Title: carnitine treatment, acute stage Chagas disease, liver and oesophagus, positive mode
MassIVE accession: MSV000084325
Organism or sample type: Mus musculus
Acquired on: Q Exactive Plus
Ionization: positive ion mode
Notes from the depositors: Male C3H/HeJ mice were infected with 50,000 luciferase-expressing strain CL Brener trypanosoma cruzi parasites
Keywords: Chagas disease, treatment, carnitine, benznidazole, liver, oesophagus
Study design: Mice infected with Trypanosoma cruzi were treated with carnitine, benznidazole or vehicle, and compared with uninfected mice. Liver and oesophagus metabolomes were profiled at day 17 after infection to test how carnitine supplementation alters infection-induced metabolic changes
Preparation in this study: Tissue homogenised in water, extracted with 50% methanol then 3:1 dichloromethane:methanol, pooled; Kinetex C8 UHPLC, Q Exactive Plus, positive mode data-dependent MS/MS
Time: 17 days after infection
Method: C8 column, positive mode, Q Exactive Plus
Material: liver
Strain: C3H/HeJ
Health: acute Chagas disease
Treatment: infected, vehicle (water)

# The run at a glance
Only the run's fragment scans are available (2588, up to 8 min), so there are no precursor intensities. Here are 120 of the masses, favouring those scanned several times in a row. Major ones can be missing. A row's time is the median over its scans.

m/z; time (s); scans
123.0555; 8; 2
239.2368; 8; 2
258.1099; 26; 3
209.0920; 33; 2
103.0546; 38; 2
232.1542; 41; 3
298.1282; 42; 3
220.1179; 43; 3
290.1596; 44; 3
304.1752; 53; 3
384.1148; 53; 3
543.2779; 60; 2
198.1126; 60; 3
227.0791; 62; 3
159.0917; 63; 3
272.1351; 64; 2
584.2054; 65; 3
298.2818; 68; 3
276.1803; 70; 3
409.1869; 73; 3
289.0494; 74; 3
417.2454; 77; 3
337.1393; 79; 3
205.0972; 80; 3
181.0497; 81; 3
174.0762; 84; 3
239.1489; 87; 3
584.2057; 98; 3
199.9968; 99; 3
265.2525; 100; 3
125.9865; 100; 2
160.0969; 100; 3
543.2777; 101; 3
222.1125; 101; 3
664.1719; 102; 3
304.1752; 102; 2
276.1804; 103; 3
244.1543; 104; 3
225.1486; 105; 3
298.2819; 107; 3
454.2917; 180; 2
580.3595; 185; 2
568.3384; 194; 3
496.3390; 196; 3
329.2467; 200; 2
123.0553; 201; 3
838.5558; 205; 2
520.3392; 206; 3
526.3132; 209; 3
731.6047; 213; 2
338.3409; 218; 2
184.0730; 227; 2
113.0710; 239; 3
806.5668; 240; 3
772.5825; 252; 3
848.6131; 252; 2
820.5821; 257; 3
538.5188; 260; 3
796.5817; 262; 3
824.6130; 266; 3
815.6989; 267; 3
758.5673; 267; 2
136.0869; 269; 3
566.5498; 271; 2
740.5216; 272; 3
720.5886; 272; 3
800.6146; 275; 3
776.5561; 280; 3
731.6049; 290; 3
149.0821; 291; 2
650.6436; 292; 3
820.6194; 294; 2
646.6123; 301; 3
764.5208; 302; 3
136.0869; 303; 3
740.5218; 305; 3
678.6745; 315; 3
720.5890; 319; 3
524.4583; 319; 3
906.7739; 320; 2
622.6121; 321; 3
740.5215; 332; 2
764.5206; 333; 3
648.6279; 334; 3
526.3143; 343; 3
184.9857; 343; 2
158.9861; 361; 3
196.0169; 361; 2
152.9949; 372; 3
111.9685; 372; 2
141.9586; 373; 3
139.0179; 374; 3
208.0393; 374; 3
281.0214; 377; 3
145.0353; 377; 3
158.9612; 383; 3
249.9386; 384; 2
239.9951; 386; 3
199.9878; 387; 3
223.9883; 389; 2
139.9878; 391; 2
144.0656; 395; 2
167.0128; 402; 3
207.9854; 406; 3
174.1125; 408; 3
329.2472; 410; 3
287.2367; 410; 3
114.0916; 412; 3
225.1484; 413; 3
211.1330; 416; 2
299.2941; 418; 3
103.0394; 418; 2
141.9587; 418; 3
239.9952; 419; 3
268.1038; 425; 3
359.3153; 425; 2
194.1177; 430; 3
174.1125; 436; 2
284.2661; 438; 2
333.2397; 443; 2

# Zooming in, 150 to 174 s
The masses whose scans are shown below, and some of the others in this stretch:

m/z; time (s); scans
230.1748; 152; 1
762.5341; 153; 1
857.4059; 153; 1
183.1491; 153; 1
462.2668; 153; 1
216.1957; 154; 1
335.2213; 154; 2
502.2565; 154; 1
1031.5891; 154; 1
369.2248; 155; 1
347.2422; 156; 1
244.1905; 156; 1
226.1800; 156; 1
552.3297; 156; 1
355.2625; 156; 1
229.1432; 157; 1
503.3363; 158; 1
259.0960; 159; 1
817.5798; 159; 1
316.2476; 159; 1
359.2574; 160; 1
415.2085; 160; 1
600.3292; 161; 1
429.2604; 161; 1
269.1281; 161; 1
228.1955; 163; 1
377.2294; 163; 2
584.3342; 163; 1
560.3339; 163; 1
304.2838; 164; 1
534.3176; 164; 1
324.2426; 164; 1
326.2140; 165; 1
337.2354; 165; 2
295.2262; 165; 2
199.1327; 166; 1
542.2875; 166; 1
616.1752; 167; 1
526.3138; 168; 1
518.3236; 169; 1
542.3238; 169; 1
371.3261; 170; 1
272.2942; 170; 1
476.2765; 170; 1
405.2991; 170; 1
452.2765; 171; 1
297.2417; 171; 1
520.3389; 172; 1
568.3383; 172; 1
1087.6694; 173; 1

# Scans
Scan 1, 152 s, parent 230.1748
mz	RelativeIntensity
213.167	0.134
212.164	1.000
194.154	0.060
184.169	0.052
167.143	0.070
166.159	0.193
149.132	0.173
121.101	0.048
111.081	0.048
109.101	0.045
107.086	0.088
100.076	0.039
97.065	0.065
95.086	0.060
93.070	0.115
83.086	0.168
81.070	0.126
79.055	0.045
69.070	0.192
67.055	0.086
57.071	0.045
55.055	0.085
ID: Likely formula C12H23NO3 ([M+H]+, ion C12H24NO3+). (p = 0.95). Class: Fatty Acyls.
Chance of each structure for C12H23NO3 [M+H]+:
12-amino-12-oxododecanoic acid, NC(=O)CCCCCCCCCCC(=O)O (in silico) (0.21)
something else (0.79)
Fragment ions:
55.055: C4H7+
57.071: C4H9+
67.055: C5H7+
69.070: C5H9+
79.055: C6H7+
81.070: C6H9+
83.086: C6H11+
93.070: C7H9+
95.086: C7H11+
97.065: C6H9O+
107.086: C8H11+
109.101: C8H13+
111.081: C7H11O+
121.101: C9H13+
149.132: C11H17+
166.159: C11H20N+ (loss of CH2O2 + H2O)
167.143: C11H19O+ (loss of CH5NO2)
184.169: C11H22NO+ (loss of CH2O2)
194.154: C12H20NO+ (loss of 2 H2O)
212.164: C12H22NO2+ (loss of H2O)

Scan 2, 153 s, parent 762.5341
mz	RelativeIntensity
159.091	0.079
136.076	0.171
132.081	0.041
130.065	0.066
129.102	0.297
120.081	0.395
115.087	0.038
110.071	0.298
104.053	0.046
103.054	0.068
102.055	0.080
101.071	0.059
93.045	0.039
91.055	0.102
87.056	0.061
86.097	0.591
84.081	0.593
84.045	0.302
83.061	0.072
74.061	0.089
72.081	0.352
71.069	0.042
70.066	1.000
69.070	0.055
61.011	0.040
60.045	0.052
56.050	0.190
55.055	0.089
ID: Fragments with one fitting formula: 159.091 C10H11N2+, 130.065 C9H8N+, 120.081 C8H10N+, 110.071 C5H8N3+, 103.054 C8H7+, 102.055 C4H8NO2+, 101.071 C4H9N2O+, 91.055 C7H7+, 87.056 C3H7N2O+, 86.097 C5H12N+, 84.081 C5H10N+, 84.045 C4H6NO+, 83.061 C4H7N2+, 74.061 C3H8NO+, 72.081 C4H10N+, 70.066 C4H8N+, 69.070 C5H9+, 60.045 C2H6NO+, 56.050 C3H6N+, 55.055 C4H7+. Commonly read as 120.081 (phenylalanine immonium), 110.071 (histidine immonium), 86.097 (leucine or isoleucine immonium), though other structures fit.

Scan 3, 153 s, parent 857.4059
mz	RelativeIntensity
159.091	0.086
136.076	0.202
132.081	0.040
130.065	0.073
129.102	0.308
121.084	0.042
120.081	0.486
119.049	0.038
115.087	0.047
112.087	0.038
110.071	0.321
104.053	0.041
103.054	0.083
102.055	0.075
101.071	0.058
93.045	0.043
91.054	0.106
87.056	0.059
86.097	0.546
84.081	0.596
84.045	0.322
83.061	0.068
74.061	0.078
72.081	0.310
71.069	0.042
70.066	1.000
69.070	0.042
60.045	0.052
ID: Fragments with one fitting formula: 159.091 C10H11N2+, 130.065 C9H8N+, 120.081 C8H10N+, 110.071 C5H8N3+, 103.054 C8H7+, 102.055 C4H8NO2+, 101.071 C4H9N2O+, 91.054 C7H7+, 87.056 C3H7N2O+, 86.097 C5H12N+, 84.081 C5H10N+, 84.045 C4H6NO+, 83.061 C4H7N2+, 74.061 C3H8NO+, 72.081 C4H10N+, 70.066 C4H8N+, 60.045 C2H6NO+. Commonly read as 120.081 (phenylalanine immonium), 110.071 (histidine immonium), 86.097 (leucine or isoleucine immonium), though other structures fit.

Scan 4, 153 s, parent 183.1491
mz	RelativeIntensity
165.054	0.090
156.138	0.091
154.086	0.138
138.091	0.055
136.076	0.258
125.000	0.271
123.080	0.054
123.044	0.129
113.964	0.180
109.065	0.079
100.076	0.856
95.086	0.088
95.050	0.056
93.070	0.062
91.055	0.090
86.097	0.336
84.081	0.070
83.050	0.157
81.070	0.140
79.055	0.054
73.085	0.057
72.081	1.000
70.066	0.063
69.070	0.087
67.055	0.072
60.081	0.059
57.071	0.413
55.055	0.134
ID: The ion is C10H19N2O+. (p = 0.91).
Fragment ions:
55.055: C4H7+
57.071: C4H9+
60.081: C3H10N+
67.055: C5H7+
69.070: C5H9+
70.066: C4H8N+
72.081: C4H10N+
79.055: C6H7+
81.070: C6H9+
83.050: C5H7O+
84.081: C5H10N+ (loss of C5H9NO)
86.097: C5H12N+ (loss of C5H7NO)
91.055: C7H7+
93.070: C7H9+ (loss of C3H10N2O)
95.050: C6H7O+ (loss of C4H12N2)
95.086: C7H11+ (loss of C3H8N2O)
100.076: C5H10NO+ (loss of C5H9N)
109.065: C7H9O+ (loss of C3H10N2)
123.080: C8H11O+ (loss of C2H8N2)
138.091: C8H12NO+ (loss of C2H7N)
156.138: C9H18NO+ (loss of HCN)

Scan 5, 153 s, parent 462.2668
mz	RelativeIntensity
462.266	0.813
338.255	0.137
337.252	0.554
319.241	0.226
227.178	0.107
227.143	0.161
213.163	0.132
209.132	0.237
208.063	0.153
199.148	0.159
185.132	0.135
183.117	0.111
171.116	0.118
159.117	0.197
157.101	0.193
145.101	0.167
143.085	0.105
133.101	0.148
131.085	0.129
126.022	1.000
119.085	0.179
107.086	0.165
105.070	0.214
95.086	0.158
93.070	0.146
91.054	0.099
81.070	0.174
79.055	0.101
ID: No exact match. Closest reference: Taurocholic acid, CC(CCC(=O)NCCS(=O)(=O)O)C1CCC2C3C(O)CC4CC(O)CCC4(C)C3CC(O)C12C ([M+H-2H2O]+ 480.2778), shifted by -18.0106 (-H2O). 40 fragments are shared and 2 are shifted. Ion formula C26H40NO4S+. The formula is firmer than the structure.
Fragment ions:
79.055: C6H7+
81.070: C6H9+
91.054: C7H7+
93.070: C7H9+
95.086: C7H11+
105.070: C8H9+
107.086: C8H11+
119.085: C9H11+
126.022: C2H8NO3S+
131.085: C10H11+
133.101: C10H13+
143.085: C11H11+
145.101: C11H13+
157.101: C12H13+
159.117: C12H15+
171.116: C13H15+
183.117: C14H15+
185.132: C14H17+
199.148: C15H19+
208.063: C7H14NO4S+
209.132: C16H17+
213.163: C16H21+
319.241: C24H31+
337.252: C24H33O+
462.266: precursor

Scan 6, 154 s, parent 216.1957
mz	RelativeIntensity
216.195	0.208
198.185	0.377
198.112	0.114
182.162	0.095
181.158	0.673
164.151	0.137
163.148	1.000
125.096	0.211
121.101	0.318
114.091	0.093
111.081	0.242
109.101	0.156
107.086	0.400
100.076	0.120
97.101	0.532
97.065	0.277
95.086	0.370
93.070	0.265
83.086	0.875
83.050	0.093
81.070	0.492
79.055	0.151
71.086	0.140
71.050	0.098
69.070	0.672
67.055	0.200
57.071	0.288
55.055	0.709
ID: The ion is C12H26NO2+. (p = 1.00). Class: Fatty Acyls.
Fragment ions:
55.055: C4H7+
57.071: C4H9+
67.055: C5H7+
69.070: C5H9+
71.050: C4H7O+
71.086: C5H11+
79.055: C6H7+
81.070: C6H9+
83.050: C5H7O+
83.086: C6H11+
93.070: C7H9+
95.086: C7H11+
97.065: C6H9O+
97.101: C7H13+
100.076: C5H10NO+
107.086: C8H11+
109.101: C8H13+
111.081: C7H11O+
114.091: C6H12NO+
121.101: C9H13+
163.148: C12H19+ (loss of 2 H2O + NH3)
181.158: C12H21O+ (loss of H2O + NH3)
198.185: C12H24NO+ (loss of H2O)
216.195: precursor

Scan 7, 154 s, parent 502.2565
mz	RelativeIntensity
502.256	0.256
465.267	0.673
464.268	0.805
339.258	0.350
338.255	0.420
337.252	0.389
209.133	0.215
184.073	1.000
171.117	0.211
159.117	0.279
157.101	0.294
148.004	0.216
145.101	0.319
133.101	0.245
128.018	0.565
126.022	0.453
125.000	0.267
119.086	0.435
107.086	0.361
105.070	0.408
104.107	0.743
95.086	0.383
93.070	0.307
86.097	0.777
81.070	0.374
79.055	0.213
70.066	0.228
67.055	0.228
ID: Tentative composition C24H41NO8P+. (p = 0.78). Class: Glycerophospholipids. A better scan would help confirm this.
Fragment ions:
67.055: C5H7+
70.066: C4H8N+
79.055: C6H7+
81.070: C6H9+
86.097: C5H12N+
93.070: C7H9+
95.086: C7H11+
104.107: C5H14NO+
105.070: C8H9+
107.086: C8H11+
119.086: C9H11+
125.000: C2H6O4P+
133.101: C10H13+
145.101: C11H13+
157.101: C12H13+
159.117: C12H15+
171.117: C13H15+
184.073: C5H15NO4P+
209.133: C16H17+
502.256: precursor

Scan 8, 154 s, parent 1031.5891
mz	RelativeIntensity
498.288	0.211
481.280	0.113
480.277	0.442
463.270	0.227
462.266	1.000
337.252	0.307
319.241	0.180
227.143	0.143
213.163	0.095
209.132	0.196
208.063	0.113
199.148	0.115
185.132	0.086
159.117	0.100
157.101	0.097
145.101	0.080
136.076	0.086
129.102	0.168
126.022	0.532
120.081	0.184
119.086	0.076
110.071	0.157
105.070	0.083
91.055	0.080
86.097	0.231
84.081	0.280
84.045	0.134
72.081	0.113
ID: The ion is C52H91N2O14S2+. (p = 1.00). Class: Steroids and steroid derivatives.
Fragment ions:
72.081: C4H10N+
84.045: C4H6NO+
84.081: C5H10N+
86.097: C5H12N+
91.055: C7H7+
105.070: C8H9+
119.086: C9H11+
120.081: C8H10N+
126.022: C2H8NO3S+
129.102: C6H13N2O+
136.076: C8H10NO+
145.101: C11H13+
157.101: C12H13+
159.117: C12H15+
185.132: C14H17+
199.148: C15H19+
213.163: C16H21+
227.143: C16H19O+

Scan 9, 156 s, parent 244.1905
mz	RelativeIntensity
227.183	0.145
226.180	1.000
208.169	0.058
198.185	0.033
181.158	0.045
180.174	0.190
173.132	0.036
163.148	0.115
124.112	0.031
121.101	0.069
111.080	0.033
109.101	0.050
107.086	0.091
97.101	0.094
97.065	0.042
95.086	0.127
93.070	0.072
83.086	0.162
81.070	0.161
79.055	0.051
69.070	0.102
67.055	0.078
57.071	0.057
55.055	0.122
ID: Likely formula C13H25NO3 ([M+H]+, ion C13H26NO3+). (p = 0.97). Class: Fatty Acyls.
Chance of each structure for C13H25NO3 [M+H]+:
13-amino-13-oxotridecanoic acid, NC(=O)CCCCCCCCCCCC(=O)O (in silico) (0.21)
something else (0.79)
Fragment ions:
55.055: C4H7+
57.071: C4H9+
67.055: C5H7+
69.070: C5H9+
79.055: C6H7+
81.070: C6H9+
83.086: C6H11+
93.070: C7H9+
95.086: C7H11+
97.065: C6H9O+
97.101: C7H13+
107.086: C8H11+
109.101: C8H13+
121.101: C9H13+
163.148: C12H19+
180.174: C12H22N+ (loss of CH2O2 + H2O)
181.158: C12H21O+ (loss of CH5NO2)
208.169: C13H22NO+ (loss of 2 H2O)
226.180: C13H24NO2+ (loss of H2O)

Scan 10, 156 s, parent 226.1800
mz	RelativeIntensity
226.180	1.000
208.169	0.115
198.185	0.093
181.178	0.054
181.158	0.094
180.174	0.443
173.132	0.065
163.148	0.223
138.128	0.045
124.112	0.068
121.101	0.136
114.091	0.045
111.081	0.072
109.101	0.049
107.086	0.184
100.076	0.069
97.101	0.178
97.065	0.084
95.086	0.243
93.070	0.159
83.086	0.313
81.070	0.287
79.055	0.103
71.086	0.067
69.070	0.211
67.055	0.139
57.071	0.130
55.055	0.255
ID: Comes out with scan 9, and together they fit one molecule, C13H25NO3, as [M+H]+ there and [M+H-H2O]+ here. So this ion is probably C13H24NO2+.
Fragment ions:
55.055: C4H7+
57.071: C4H9+
67.055: C5H7+
69.070: C5H9+
71.086: C5H11+
79.055: C6H7+
81.070: C6H9+
83.086: C6H11+
93.070: C7H9+
95.086: C7H11+
97.065: C6H9O+
97.101: C7H13+
100.076: C5H10NO+
107.086: C8H11+
109.101: C8H13+
111.081: C7H11O+
114.091: C6H12NO+
121.101: C9H13+
124.112: C8H14N+
138.128: C9H16N+ (loss of C4H8O2)
163.148: C12H19+ (loss of CH5NO2)
180.174: C12H22N+ (loss of CH2O2)
181.158: C12H21O+ (loss of CH3NO)
226.180: precursor

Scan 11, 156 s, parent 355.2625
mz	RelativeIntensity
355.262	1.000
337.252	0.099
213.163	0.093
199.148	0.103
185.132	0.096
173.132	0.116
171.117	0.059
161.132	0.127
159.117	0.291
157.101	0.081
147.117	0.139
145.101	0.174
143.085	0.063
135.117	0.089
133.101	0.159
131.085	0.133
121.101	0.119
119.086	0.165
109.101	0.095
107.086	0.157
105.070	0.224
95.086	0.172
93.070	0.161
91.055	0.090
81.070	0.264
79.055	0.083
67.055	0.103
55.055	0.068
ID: The ion is C24H35O2+. (p = 1.00). Class: Steroids and steroid derivatives. Possibly formed in the source.
Fragment ions:
55.055: C4H7+
67.055: C5H7+
79.055: C6H7+
81.070: C6H9+
91.055: C7H7+
93.070: C7H9+
95.086: C7H11+
105.070: C8H9+
107.086: C8H11+
109.101: C8H13+
119.086: C9H11+
121.101: C9H13+
131.085: C10H11+
133.101: C10H13+
135.117: C10H15+
143.085: C11H11+
145.101: C11H13+
147.117: C11H15+
157.101: C12H13+
159.117: C12H15+
161.132: C12H17+
171.117: C13H15+
173.132: C13H17+
185.132: C14H17+
199.148: C15H19+
213.163: C16H21+
337.252: C24H33O+ (loss of H2O)
355.262: precursor

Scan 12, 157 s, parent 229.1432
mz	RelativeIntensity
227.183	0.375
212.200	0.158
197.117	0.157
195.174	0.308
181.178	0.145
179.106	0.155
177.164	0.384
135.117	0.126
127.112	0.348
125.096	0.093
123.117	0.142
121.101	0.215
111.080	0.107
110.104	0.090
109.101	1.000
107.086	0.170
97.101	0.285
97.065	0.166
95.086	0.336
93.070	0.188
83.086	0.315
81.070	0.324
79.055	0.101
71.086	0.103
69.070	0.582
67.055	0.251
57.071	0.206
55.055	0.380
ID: Likely formula C12H20O4 ([M+H]+, ion C12H21O4+). (p = 0.91).
Fragment ions:
55.055: C4H7+
57.071: C4H9+
67.055: C5H7+
69.070: C5H9+
71.086: C5H11+
79.055: C6H7+
81.070: C6H9+
83.086: C6H11+
93.070: C7H9+
95.086: C7H11+
97.065: C6H9O+
97.101: C7H13+
107.086: C8H11+
109.101: C8H13+
111.080: C7H11O+
121.101: C9H13+
123.117: C9H15+
125.096: C8H13O+
127.112: C8H15O+
135.117: C10H15+ (loss of C2H6O4)
179.106: C11H15O2+
197.117: C11H17O3+ (loss of CH4O)

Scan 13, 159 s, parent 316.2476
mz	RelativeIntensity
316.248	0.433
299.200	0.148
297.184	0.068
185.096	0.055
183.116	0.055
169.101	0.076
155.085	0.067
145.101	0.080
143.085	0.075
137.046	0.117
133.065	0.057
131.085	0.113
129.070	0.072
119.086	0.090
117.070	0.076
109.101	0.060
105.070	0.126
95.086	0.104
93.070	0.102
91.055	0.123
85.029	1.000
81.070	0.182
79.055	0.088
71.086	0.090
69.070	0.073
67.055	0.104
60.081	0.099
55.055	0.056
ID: Tentative composition C17H34NO4+. (p = 0.86).
Fragment ions:
55.055: C4H7+
60.081: C3H10N+
67.055: C5H7+
69.070: C5H9+
71.086: C5H11+
79.055: C6H7+
81.070: C6H9+
85.029: C4H5O2+
91.055: C7H7+
93.070: C7H9+
95.086: C7H11+
105.070: C8H9+
109.101: C8H13+
117.070: C9H9+
119.086: C9H11+
129.070: C10H9+
131.085: C10H11+
133.065: C9H9O+
143.085: C11H11+
145.101: C11H13+
155.085: C12H11+
169.101: C13H13+
316.248: precursor

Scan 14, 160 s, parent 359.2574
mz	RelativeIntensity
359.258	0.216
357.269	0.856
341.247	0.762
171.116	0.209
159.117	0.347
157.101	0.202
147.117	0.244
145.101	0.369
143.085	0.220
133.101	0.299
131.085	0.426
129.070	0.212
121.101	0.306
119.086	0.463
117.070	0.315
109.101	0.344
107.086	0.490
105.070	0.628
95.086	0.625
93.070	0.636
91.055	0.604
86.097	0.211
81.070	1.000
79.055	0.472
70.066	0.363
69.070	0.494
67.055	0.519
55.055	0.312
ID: Neutral losses: H2O to 341.247. Fragments with one fitting formula: 171.116 C13H15+, 159.117 C12H15+, 157.101 C12H13+, 147.117 C11H15+, 145.101 C11H13+, 143.085 C11H11+, 133.101 C10H13+, 131.085 C10H11+, 129.070 C10H9+, 121.101 C9H13+, 119.086 C9H11+, 117.070 C9H9+, 109.101 C8H13+, 107.086 C8H11+, 105.070 C8H9+, 95.086 C7H11+, 93.070 C7H9+, 91.055 C7H7+, 86.097 C5H12N+, 81.070 C6H9+, 79.055 C6H7+, 70.066 C4H8N+, 69.070 C5H9+, 67.055 C5H7+, 55.055 C4H7+. Commonly read as 91.055 (benzyl or tropylium), 86.097 (leucine or isoleucine immonium), 70.066 (proline immonium), though other structures fit.

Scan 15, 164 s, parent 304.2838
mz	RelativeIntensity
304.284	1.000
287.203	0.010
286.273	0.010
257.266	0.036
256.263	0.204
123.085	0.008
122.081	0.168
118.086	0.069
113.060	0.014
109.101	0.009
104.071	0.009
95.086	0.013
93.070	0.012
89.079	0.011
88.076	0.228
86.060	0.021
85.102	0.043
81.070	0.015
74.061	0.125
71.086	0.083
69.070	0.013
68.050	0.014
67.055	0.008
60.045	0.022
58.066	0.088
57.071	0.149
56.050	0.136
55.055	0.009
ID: Tentatively N,N-bis(2-hydroxyethyl)tridecan-1-amine oxide, CCCCCCCCCCCCC[N+]([O-])(CCO)CCO or a related isomer (C17H37NO3, [M+H]+). (p = 0.55). Class: Organonitrogen compounds.
Fragment ions:
55.055: C4H7+
56.050: C3H6N+
57.071: C4H9+
58.066: C3H8N+
60.045: C2H6NO+
68.050: C4H6N+
69.070: C5H9+
71.086: C5H11+
74.061: C3H8NO+
81.070: C6H9+
85.102: C6H13+
86.060: C4H8NO+
88.076: C4H10NO+
93.070: C7H9+
95.086: C7H11+
113.060: C6H9O2+
118.086: C5H12NO2+
122.081: C4H12NO3+
256.263: C16H34NO+ (loss of CH4O2)
286.273: C17H36NO2+ (loss of H2O)
304.284: precursor

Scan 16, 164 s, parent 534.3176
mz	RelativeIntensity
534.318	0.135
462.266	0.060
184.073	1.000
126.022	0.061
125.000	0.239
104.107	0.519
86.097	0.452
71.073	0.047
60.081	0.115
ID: Likely the lipid PC 18:2 (C26H48NO8P, [M+H]+). (p = 0.85).
Fragment ions:
60.081: C3H10N+
86.097: C5H12N+
104.107: C5H14NO+
125.000: C2H6O4P+
184.073: C5H15NO4P+
534.318: precursor

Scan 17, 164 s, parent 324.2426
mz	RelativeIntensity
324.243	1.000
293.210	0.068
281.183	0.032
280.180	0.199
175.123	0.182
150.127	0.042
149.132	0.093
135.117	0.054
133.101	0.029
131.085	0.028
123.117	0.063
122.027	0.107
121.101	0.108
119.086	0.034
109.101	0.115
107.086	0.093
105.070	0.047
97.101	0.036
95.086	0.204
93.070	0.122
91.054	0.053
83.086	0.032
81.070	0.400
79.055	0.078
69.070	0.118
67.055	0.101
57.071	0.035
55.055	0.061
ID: Tentatively 4-[4-(diethylamino)benzenecarboximidoyl]-N,N-diethylaniline, CCN(CC)c1ccc(C(=N)c2ccc(N(CC)CC)cc2)cc1 (C21H29N3, [M+H]+). (p = 0.65).
Chance of each structure for C21H29N3 [M+H]+:
4-[4-(diethylamino)benzenecarboximidoyl]-N,N-diethylaniline, CCN(CC)c1ccc(C(=N)c2ccc(N(CC)CC)cc2)cc1 (0.65)
something else (0.35)
Fragment ions:
55.055: C4H7+
57.071: C4H9+
67.055: C5H7+
69.070: C5H9+
79.055: C6H7+
81.070: C6H9+
83.086: C6H11+
91.054: C7H7+
93.070: C7H9+
95.086: C7H11+
97.101: C7H13+
105.070: C8H9+
107.086: C8H11+
109.101: C8H13+
119.086: C9H11+
121.101: C9H13+
123.117: C9H15+
131.085: C10H11+
133.101: C10H13+
135.117: C10H15+
149.132: C11H17+
150.127: C10H16N+
175.123: C11H15N2+
280.180: C18H22N3+ (loss of C3H8)
324.243: precursor

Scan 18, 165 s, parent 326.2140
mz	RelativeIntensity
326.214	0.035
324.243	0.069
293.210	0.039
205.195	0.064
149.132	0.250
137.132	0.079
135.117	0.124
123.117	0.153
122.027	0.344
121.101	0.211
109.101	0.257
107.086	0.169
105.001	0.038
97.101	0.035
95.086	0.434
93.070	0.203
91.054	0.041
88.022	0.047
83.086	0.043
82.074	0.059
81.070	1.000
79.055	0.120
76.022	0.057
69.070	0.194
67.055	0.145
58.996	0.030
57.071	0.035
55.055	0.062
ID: Tentatively S-farnesylcysteine, CC(C)=CCCC(C)=CCCC(C)=CCSCC(N)C(=O)O (C18H31NO2S, [M+H]+). (p = 0.70). Class: Prenol lipids.
Chance of each structure for C18H31NO2S [M+H]+:
S-farnesylcysteine, CC(C)=CCCC(C)=CCCC(C)=CCSCC(N)C(=O)O (0.70)
CC(C)=CCCC(C)=CCCC(C)=CCNC(CS)C(=O)O (0.08)
something else (0.22)
Fragment ions:
55.055: C4H7+
67.055: C5H7+
69.070: C5H9+
76.022: C2H6NS+
79.055: C6H7+
81.070: C6H9+
83.086: C6H11+
88.022: C3H6NS+
91.054: C7H7+
93.070: C7H9+
95.086: C7H11+
107.086: C8H11+
109.101: C8H13+
121.101: C9H13+
122.027: C3H8NO2S+
123.117: C9H15+
135.117: C10H15+
137.132: C10H17+
149.132: C11H17+
205.195: C15H25+
326.214: precursor

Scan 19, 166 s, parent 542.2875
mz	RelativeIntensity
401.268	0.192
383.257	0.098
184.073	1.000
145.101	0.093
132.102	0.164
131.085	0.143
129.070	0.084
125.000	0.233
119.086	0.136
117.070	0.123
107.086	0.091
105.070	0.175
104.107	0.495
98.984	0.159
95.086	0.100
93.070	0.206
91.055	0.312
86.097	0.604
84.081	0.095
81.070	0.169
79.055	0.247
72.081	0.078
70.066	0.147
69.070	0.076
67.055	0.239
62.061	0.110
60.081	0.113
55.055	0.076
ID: Ranked ion formulas (unconfirmed): C27H45NO8P+, score 0.41. Neutral losses: C2H8NO4P to 401.268. Fragments with one fitting formula: 145.101 C11H13+, 131.085 C10H11+, 129.070 C10H9+, 119.086 C9H11+, 117.070 C9H9+, 107.086 C8H11+, 105.070 C8H9+, 104.107 C5H14NO+, 95.086 C7H11+, 93.070 C7H9+, 91.055 C7H7+, 86.097 C5H12N+, 84.081 C5H10N+, 81.070 C6H9+, 79.055 C6H7+, 72.081 C4H10N+, 70.066 C4H8N+, 69.070 C5H9+, 67.055 C5H7+, 62.061 C2H8NO+, 60.081 C3H10N+, 55.055 C4H7+. Commonly read as 104.107 (choline), 91.055 (benzyl or tropylium), though other structures fit.

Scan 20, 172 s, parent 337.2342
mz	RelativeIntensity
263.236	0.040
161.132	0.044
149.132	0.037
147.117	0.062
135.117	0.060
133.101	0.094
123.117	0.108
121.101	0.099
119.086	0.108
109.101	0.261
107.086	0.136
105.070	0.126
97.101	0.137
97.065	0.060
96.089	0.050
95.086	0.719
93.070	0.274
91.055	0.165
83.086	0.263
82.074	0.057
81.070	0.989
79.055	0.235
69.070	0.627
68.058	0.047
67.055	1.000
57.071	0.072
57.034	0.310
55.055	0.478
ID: Tentative composition C18H34NaO4+. (p = 0.53).
Fragment ions:
55.055: C4H7+
57.034: C3H5O+
57.071: C4H9+
67.055: C5H7+
69.070: C5H9+
79.055: C6H7+
81.070: C6H9+
83.086: C6H11+
91.055: C7H7+
93.070: C7H9+
95.086: C7H11+
97.065: C6H9O+
97.101: C7H13+
105.070: C8H9+
107.086: C8H11+
109.101: C8H13+
119.086: C9H11+
121.101: C9H13+
123.117: C9H15+
133.101: C10H13+
135.117: C10H15+
147.117: C11H15+
161.132: C12H17+

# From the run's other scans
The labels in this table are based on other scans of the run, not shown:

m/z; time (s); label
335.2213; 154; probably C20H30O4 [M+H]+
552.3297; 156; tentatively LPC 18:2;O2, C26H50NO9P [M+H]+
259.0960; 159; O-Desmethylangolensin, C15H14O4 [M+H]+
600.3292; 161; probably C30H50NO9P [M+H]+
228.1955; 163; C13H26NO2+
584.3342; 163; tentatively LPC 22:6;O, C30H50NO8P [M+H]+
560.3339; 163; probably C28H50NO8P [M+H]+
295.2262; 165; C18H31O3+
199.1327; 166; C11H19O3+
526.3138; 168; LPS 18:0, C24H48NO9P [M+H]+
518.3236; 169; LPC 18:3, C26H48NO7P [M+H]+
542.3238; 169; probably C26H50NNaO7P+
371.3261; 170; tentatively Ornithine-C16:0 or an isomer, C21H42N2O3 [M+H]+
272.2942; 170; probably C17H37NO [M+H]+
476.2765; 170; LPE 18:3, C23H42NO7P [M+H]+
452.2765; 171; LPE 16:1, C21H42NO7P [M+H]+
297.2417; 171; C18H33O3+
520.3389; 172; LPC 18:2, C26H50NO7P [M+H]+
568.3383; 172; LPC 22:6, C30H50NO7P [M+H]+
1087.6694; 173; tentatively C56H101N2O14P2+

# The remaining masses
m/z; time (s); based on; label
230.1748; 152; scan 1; probably C12H23NO3 [M+H]+
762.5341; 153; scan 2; unassigned
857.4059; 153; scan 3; unassigned
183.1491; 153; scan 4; C10H19N2O+
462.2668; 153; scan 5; C26H40NO4S+
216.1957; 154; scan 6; C12H26NO2+
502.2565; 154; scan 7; tentatively C24H41NO8P+
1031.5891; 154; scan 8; C52H91N2O14S2+
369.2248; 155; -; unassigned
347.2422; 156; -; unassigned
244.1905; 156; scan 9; probably C13H25NO3 [M+H]+
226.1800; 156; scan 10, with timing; probably [M+H-H2O]+ of the molecule that gives 244.1905 (C13H25NO3)
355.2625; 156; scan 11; C24H35O2+
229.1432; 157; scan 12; probably C12H20O4 [M+H]+
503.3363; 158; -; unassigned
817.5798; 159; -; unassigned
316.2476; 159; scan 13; tentatively C17H34NO4+
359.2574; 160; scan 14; unassigned
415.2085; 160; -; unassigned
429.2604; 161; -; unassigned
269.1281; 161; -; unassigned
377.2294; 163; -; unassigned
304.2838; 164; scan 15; tentatively N,N-bis(2-hydroxyethyl)tridecan-1-amine oxide or an isomer, C17H37NO3 [M+H]+, usually a lab contaminant
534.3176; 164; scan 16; likely PC 18:2, C26H48NO8P [M+H]+
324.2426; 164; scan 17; tentatively 4-[4-(diethylamino)benzenecarboximidoyl]-N,N-diethylaniline, C21H29N3 [M+H]+, usually a lab contaminant
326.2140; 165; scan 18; tentatively S-farnesylcysteine, C18H31NO2S [M+H]+
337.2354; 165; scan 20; tentatively C18H34NaO4+
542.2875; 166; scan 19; unassigned
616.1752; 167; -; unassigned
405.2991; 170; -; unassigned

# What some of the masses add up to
- At 156 s, 2 masses probably come from one molecule, C13H25NO3: 244.1905 [M+H]+ and 226.1800 [M+H-H2O]+.